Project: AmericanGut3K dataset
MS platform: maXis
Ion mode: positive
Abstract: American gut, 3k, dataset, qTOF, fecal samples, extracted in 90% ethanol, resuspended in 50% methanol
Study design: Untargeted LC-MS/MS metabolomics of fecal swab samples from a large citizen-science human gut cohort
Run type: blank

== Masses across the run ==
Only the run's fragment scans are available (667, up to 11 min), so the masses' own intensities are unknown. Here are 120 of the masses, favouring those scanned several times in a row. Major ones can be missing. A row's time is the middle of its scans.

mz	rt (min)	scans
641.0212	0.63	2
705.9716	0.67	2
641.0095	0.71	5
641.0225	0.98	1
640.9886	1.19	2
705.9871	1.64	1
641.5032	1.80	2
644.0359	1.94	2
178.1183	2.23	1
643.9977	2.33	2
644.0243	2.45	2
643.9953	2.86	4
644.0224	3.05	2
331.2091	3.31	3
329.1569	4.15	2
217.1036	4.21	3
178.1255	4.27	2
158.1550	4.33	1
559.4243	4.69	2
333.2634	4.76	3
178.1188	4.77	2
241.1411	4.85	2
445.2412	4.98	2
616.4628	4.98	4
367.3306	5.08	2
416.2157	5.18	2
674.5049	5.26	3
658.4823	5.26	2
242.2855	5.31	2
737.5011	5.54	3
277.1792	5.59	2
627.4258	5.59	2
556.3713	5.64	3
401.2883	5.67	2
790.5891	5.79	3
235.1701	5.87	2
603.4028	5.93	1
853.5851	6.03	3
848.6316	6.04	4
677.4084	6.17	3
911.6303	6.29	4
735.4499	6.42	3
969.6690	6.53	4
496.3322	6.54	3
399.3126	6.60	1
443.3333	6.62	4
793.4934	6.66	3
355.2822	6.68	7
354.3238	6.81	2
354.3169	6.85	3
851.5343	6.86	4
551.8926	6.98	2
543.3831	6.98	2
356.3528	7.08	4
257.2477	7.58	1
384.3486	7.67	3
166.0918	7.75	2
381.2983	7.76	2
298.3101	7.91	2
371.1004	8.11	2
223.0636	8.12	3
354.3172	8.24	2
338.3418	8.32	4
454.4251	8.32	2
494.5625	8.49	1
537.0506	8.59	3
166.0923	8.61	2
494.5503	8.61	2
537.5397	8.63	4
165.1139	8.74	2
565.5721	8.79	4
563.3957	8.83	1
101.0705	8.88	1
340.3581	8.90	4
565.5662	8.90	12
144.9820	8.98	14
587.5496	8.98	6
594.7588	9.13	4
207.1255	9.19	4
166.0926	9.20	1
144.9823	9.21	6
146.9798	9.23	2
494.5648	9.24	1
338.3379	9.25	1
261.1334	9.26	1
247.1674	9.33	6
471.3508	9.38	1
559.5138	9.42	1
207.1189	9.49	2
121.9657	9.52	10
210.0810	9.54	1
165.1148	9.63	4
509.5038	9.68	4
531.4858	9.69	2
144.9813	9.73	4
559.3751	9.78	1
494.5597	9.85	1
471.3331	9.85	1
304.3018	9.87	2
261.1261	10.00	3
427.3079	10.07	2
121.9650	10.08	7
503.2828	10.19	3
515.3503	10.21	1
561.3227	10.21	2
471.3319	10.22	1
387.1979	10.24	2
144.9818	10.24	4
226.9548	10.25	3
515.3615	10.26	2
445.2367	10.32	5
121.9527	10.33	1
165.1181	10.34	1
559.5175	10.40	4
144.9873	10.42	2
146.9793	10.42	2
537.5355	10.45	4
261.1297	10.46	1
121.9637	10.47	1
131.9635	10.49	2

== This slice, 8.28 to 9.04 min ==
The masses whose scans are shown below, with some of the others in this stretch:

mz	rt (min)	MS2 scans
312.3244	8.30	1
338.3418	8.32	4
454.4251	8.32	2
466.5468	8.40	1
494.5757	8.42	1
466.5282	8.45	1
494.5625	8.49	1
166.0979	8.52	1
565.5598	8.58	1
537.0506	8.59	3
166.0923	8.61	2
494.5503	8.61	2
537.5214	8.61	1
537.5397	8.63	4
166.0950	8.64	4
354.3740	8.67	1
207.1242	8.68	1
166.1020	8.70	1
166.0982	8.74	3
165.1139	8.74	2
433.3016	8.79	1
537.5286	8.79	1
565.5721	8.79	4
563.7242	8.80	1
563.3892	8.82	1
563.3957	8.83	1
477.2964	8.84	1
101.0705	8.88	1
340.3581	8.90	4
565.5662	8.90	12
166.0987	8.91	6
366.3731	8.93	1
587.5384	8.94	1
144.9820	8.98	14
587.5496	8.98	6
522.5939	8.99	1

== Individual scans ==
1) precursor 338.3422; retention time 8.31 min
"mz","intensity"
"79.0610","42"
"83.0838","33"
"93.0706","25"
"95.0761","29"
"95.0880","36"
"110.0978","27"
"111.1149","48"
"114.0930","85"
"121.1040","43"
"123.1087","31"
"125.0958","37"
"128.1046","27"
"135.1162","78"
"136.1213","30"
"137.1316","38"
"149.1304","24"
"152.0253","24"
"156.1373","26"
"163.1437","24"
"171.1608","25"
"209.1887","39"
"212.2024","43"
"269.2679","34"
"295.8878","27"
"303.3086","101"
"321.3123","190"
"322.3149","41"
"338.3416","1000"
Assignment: Ion formula C22H44NO+; adduct and structure open. A better scan would help confirm this.

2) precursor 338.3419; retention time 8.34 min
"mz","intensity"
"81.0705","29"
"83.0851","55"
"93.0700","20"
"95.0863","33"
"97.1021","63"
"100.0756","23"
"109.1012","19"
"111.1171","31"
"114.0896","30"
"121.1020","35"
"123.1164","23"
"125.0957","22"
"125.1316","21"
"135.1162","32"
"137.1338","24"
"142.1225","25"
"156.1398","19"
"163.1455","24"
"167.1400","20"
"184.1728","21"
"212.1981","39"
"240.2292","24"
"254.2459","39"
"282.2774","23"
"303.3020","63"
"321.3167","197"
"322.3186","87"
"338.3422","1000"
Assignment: Ion formula C22H44NO+; adduct and structure open. A better scan would help confirm this.

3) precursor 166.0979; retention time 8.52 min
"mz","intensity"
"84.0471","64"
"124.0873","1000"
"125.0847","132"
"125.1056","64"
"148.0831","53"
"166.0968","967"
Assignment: Ion C8H12N3O+, likely [M+H]+ of C8H11N3O; structure open. (p = 0.90).
Chance of each structure for C8H11N3O [M+H]+:
- CC(=O)Nc1cc(C)cc(N)n1 (in silico): 10%
- CC(=O)Nc1ccc(C)c(N)n1 (in silico): 3%
- CC(=O)Nc1nc(N)ccc1C (in silico): 3%
- not listed: 84%
Peaks:
- 166.0968 = precursor
- 124.0873 = C6H10N3+ loss of C2H2O

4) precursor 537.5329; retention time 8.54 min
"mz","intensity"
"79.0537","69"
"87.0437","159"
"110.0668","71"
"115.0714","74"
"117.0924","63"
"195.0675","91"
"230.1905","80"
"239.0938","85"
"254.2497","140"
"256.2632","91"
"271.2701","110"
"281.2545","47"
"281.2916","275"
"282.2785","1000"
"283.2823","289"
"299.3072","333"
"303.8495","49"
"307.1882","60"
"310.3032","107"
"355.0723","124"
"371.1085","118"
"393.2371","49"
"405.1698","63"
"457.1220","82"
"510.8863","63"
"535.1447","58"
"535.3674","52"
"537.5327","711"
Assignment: Ion formula C34H69N2O2+; adduct and structure open. A better scan would help confirm this.

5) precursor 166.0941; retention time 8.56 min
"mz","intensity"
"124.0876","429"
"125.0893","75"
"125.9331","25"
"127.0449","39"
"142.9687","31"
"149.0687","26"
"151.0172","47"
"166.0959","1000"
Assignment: Candidate ion formulas, none certain: C6H13N3NaO+, score 0.09. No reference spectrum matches.

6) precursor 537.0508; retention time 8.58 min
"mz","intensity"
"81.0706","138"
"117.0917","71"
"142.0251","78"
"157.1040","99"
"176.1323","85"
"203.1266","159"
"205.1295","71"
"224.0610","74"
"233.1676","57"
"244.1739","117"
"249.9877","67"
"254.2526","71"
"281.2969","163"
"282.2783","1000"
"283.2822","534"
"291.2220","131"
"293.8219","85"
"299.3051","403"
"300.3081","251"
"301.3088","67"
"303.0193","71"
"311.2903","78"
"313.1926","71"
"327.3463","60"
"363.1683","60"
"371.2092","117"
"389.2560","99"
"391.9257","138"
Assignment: By mass alone: 117.0917 C6H13O2+, 81.0706 C6H9+. No confident formula. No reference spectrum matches.

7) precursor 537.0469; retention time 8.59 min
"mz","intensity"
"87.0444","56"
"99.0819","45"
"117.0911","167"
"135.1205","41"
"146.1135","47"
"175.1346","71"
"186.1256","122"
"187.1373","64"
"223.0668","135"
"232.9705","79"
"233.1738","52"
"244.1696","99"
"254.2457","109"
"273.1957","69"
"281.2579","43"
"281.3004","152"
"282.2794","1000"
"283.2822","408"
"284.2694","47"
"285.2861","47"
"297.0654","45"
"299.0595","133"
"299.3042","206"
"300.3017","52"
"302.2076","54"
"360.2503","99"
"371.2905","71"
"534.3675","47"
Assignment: By mass alone: 117.0911 C6H13O2+, 87.0444 C4H7O2+. No confident formula. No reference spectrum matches.

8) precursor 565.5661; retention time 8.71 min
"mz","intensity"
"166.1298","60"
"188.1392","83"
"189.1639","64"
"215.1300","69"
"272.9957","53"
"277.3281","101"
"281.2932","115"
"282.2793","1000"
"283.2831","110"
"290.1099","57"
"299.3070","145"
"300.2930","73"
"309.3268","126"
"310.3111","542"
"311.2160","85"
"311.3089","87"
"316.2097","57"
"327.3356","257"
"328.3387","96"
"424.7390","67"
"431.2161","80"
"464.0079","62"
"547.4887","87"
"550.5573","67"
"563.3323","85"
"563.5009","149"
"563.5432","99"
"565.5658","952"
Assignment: Ion C36H73N2O2+, likely [M+H]+ of C36H72N2O2; structure open. (p = 0.77).
Chance of each structure for C36H72N2O2 [M+H]+:
- N-[2-(hexadecanoylamino)ethyl]octadecanamide, CCCCCCCCCCCCCCCCCC(=O)NCCNC(=O)CCCCCCCCCCCCCCC: 37%
- N-[4-(hexadecanoylamino)butyl]hexadecanamide, CCCCCCCCCCCCCCCC(=O)NCCCCNC(=O)CCCCCCCCCCCCCCC: 13%
- not listed: 50%
Peaks:
- 565.5658 = precursor
- 327.3356 = C20H43N2O+
- 310.3111 = C20H40NO+
- 309.3268 = C20H41N2+
- 299.3070 = C18H39N2O+
- 282.2793 = C18H36NO+
- 281.2932 = C18H37N2+
- 189.1639 = C14H21+

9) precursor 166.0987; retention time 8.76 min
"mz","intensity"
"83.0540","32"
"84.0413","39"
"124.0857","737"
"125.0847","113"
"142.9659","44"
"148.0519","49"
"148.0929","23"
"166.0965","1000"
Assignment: Ion C8H12N3O+, likely [M+H]+ of C8H11N3O; structure open. A better scan would help confirm this. (p = 0.70).
Chance of each structure for C8H11N3O [M+H]+:
- N-(4,6-dimethylpyrimidin-2-yl)acetamide, CC(=O)Nc1nc(C)cc(C)n1: 23%
- not listed: 77%
Peaks:
- 166.0965 = precursor
- 124.0857 = C6H10N3+ loss of C2H2O

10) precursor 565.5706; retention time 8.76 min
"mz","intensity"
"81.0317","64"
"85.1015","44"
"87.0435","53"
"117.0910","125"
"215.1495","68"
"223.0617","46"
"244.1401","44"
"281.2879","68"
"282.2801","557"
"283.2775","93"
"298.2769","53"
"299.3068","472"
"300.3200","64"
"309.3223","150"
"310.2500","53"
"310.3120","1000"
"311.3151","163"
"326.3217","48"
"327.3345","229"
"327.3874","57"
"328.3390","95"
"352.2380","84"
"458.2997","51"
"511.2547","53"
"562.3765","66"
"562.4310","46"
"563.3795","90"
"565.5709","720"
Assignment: By mass alone: 117.0910 C6H13O2+, 87.0435 C4H7O2+. No confident formula. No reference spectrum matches.

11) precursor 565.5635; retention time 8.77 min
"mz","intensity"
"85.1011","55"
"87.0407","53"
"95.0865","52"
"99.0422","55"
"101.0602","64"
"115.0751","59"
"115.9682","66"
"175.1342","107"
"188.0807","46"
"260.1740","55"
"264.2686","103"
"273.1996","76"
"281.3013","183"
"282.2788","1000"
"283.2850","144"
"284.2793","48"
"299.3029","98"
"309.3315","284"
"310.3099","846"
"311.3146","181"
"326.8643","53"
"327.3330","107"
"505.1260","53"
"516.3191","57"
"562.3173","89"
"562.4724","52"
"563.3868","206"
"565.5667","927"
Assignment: Tentatively N-[2-(hexadecanoylamino)ethyl]octadecanamide, CCCCCCCCCCCCCCCCCC(=O)NCCNC(=O)CCCCCCCCCCCCCCC or a related isomer (C36H72N2O2, [M+H]+). A better scan would help confirm this. (p = 0.69).
Peaks:
- 565.5667 = precursor
- 310.3099 = C20H40NO+
- 282.2788 = C18H36NO+
- 264.2686 = C18H34N+
- 175.1342 = C12H17N+•
- 115.0751 = C6H11O2+
- 101.0602 = C5H9O2+
- 85.1011 = C6H13+

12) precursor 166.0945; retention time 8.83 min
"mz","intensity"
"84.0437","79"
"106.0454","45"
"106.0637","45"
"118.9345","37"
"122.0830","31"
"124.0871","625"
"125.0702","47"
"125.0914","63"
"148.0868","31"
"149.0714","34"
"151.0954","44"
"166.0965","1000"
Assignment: Ion C8H12N3O+, likely [M+H]+ of C8H11N3O; structure open. (p = 0.87).
Chance of each structure for C8H11N3O [M+H]+:
- CC(=O)Nc1ccc(C)c(N)n1 (in silico): 8%
- CC(=O)Nc1cc(C)cc(N)n1 (in silico): 4%
- CC(=O)Nc1nc(N)ccc1C (in silico): 3%
- not listed: 85%
Peaks:
- 166.0965 = precursor
- 149.0714 = C8H9N2O+ loss of NH3
- 148.0868 = C8H10N3+ loss of H2O
- 125.0702 = C6H9N2O+ loss of C2H3N
- 124.0871 = C6H10N3+ loss of C2H2O
- 84.0437 = C4H6NO+ loss of C4H6N2

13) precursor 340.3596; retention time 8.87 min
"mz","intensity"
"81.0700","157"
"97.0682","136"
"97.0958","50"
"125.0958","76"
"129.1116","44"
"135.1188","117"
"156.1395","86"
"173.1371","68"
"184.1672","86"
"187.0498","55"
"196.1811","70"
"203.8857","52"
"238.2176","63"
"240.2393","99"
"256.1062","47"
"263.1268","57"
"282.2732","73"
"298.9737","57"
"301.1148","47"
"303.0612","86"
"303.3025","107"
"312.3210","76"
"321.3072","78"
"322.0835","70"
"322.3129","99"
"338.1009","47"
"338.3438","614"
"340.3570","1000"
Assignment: Tentative composition C22H46NO+. A better scan would help confirm this.

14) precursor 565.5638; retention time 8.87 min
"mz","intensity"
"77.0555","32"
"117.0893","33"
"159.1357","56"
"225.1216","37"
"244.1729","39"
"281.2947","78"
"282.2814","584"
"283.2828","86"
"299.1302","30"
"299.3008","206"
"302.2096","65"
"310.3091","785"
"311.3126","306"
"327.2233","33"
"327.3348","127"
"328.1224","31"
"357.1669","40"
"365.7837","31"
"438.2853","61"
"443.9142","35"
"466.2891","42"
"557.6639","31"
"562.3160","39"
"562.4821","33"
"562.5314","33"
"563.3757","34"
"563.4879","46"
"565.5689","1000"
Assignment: Ion formula C36H73N2O2+; adduct and structure open. A better scan would help confirm this.

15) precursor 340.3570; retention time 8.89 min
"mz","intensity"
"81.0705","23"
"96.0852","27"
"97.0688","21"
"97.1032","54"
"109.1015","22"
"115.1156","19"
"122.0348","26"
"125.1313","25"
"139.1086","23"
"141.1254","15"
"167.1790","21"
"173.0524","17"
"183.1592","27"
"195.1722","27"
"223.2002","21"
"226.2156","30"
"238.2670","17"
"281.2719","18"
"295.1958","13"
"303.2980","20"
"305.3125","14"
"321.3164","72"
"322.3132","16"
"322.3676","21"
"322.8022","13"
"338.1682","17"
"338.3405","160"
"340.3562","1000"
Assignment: Tentative composition C22H46NO+.

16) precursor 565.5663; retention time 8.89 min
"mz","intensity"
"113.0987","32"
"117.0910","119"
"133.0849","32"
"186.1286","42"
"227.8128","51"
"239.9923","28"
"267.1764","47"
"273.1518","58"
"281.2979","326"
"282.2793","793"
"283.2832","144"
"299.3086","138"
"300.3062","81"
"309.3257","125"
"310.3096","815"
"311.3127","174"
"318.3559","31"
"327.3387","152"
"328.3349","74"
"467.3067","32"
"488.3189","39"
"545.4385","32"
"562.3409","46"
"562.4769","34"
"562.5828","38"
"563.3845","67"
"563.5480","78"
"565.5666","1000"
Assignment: [M+H]+ of C36H72N2O2; probably N-[2-(hexadecanoylamino)ethyl]octadecanamide, CCCCCCCCCCCCCCCCCC(=O)NCCNC(=O)CCCCCCCCCCCCCCC or a near isomer. (p = 0.74). Likely class: Fatty Acyls. A better scan would help confirm this.
Peaks:
- 565.5666 = precursor
- 310.3096 = C20H40NO+
- 309.3257 = C20H41N2+
- 282.2793 = C18H36NO+
- 117.0910 = C6H13O2+

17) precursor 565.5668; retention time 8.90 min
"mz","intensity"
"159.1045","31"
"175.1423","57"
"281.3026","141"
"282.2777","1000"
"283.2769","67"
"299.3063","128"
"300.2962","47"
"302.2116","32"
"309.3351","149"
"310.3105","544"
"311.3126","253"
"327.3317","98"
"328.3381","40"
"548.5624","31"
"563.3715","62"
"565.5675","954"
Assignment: [M+H]+ of C36H72N2O2; probably N-[2-(hexadecanoylamino)ethyl]octadecanamide, CCCCCCCCCCCCCCCCCC(=O)NCCNC(=O)CCCCCCCCCCCCCCC or a near isomer. A better scan would help confirm this. (p = 0.74).
Peaks:
- 565.5675 = precursor
- 310.3105 = C20H40NO+
- 299.3063 = C18H39N2O+
- 282.2777 = C18H36NO+

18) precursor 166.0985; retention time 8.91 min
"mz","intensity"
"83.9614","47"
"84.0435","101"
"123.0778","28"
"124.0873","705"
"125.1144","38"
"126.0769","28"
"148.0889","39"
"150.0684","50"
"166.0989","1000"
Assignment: Precursor loses C2H2O to 124.0873. By mass alone: 84.0435 C4H6NO+. Candidate ion formulas, none certain: C8H12N3O+, score 0.10. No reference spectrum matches.

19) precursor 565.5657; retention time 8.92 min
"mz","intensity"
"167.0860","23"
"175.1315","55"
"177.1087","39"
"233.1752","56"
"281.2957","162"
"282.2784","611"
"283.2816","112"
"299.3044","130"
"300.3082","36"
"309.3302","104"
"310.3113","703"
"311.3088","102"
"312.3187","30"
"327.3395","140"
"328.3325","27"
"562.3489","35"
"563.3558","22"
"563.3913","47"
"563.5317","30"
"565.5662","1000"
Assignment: [M+H]+ of C36H72N2O2; probably N-[2-(hexadecanoylamino)ethyl]octadecanamide, CCCCCCCCCCCCCCCCCC(=O)NCCNC(=O)CCCCCCCCCCCCCCC or a near isomer. A better scan would help confirm this. (p = 0.74).
Peaks:
- 565.5662 = precursor
- 310.3113 = C20H40NO+
- 299.3044 = C18H39N2O+
- 282.2784 = C18H36NO+
- 281.2957 = C18H37N2+

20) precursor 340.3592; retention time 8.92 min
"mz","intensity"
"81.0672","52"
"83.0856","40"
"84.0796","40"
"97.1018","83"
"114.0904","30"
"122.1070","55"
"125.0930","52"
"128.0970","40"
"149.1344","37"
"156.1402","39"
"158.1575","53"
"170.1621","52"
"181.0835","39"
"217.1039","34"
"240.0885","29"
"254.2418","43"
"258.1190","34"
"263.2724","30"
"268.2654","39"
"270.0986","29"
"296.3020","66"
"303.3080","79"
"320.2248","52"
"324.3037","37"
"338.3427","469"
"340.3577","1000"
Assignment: Tentative composition C22H46NO+. A better scan would help confirm this.

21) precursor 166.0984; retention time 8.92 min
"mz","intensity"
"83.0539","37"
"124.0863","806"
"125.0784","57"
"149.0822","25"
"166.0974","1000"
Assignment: Ion C8H12N3O+, likely [M+H]+ of C8H11N3O; structure open. A better scan would help confirm this. (p = 0.84).
Peaks:
- 166.0974 = precursor
- 124.0863 = C6H10N3+ loss of C2H2O

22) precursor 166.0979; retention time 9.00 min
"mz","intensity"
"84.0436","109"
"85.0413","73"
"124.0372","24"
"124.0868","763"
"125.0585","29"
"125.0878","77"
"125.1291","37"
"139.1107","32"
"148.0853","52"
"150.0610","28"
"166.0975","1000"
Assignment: Tentative composition C8H12N3O+. A better scan would help confirm this. (p = 0.70).
Chance of each structure for C8H11N3O [M+H]+:
- CC(=O)Nc1cnc(C)nc1C (in silico): 5%
- N-(2,5-dimethylpyrimidin-4-yl)acetamide, CC(=O)Nc1nc(C)ncc1C (in silico): 4%
- N-(4,6-dimethylpyrimidin-2-yl)acetamide, CC(=O)Nc1nc(C)cc(C)n1: 4%
- 1-(4,6-dimethyl-1,3,5-triazin-2-yl)propan-2-one, CC(=O)Cc1nc(C)nc(C)n1: 4%
- not listed: 83%
Peaks:
- 166.0975 = precursor
- 124.0868 = C6H10N3+ loss of C2H2O
- 84.0436 = C4H6NO+ loss of C4H6N2

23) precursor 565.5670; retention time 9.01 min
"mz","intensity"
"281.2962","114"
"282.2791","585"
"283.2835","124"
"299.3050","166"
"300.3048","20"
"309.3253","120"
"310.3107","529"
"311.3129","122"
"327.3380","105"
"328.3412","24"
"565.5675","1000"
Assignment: [M+H]+ of C36H72N2O2; probably N-[2-(hexadecanoylamino)ethyl]octadecanamide, CCCCCCCCCCCCCCCCCC(=O)NCCNC(=O)CCCCCCCCCCCCCCC or a near isomer. (p = 0.73).
Peaks:
- 565.5675 = precursor
- 327.3380 = C20H43N2O+
- 310.3107 = C20H40NO+
- 309.3253 = C20H41N2+
- 299.3050 = C18H39N2O+
- 282.2791 = C18H36NO+
- 281.2962 = C18H37N2+

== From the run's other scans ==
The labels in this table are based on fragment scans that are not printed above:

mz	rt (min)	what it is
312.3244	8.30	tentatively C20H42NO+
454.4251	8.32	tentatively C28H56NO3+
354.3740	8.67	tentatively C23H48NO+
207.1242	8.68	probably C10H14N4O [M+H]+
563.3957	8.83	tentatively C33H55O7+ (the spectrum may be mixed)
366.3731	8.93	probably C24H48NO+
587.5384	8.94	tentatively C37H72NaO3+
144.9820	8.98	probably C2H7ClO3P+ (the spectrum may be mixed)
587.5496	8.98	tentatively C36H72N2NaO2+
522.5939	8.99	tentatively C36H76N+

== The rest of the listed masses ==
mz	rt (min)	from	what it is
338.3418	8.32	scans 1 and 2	probably C22H44NO+
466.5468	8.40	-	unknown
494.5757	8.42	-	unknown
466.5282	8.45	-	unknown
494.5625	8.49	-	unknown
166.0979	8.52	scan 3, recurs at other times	probably C8H11N3O [M+H]+ (perhaps background, or a peak's tail)
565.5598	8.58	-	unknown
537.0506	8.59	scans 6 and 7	unknown
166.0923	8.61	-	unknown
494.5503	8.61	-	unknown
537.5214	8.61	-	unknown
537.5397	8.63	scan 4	probably C34H69N2O2+
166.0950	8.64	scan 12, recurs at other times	probably C8H11N3O [M+H]+ (perhaps background, or a peak's tail)
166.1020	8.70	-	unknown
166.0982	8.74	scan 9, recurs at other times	probably C8H11N3O [M+H]+ (perhaps background, or a peak's tail)
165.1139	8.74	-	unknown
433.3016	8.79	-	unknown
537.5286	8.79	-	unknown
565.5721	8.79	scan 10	unknown
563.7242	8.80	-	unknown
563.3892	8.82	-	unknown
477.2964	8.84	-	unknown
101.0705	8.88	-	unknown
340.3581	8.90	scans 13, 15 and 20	tentatively C22H46NO+
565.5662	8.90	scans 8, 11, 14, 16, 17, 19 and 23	likely N-[2-(hexadecanoylamino)ethyl]octadecanamide or an isomer, C36H72N2O2 [M+H]+, usually a lab contaminant
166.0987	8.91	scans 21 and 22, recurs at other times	probably C8H11N3O [M+H]+ (perhaps background, or a peak's tail)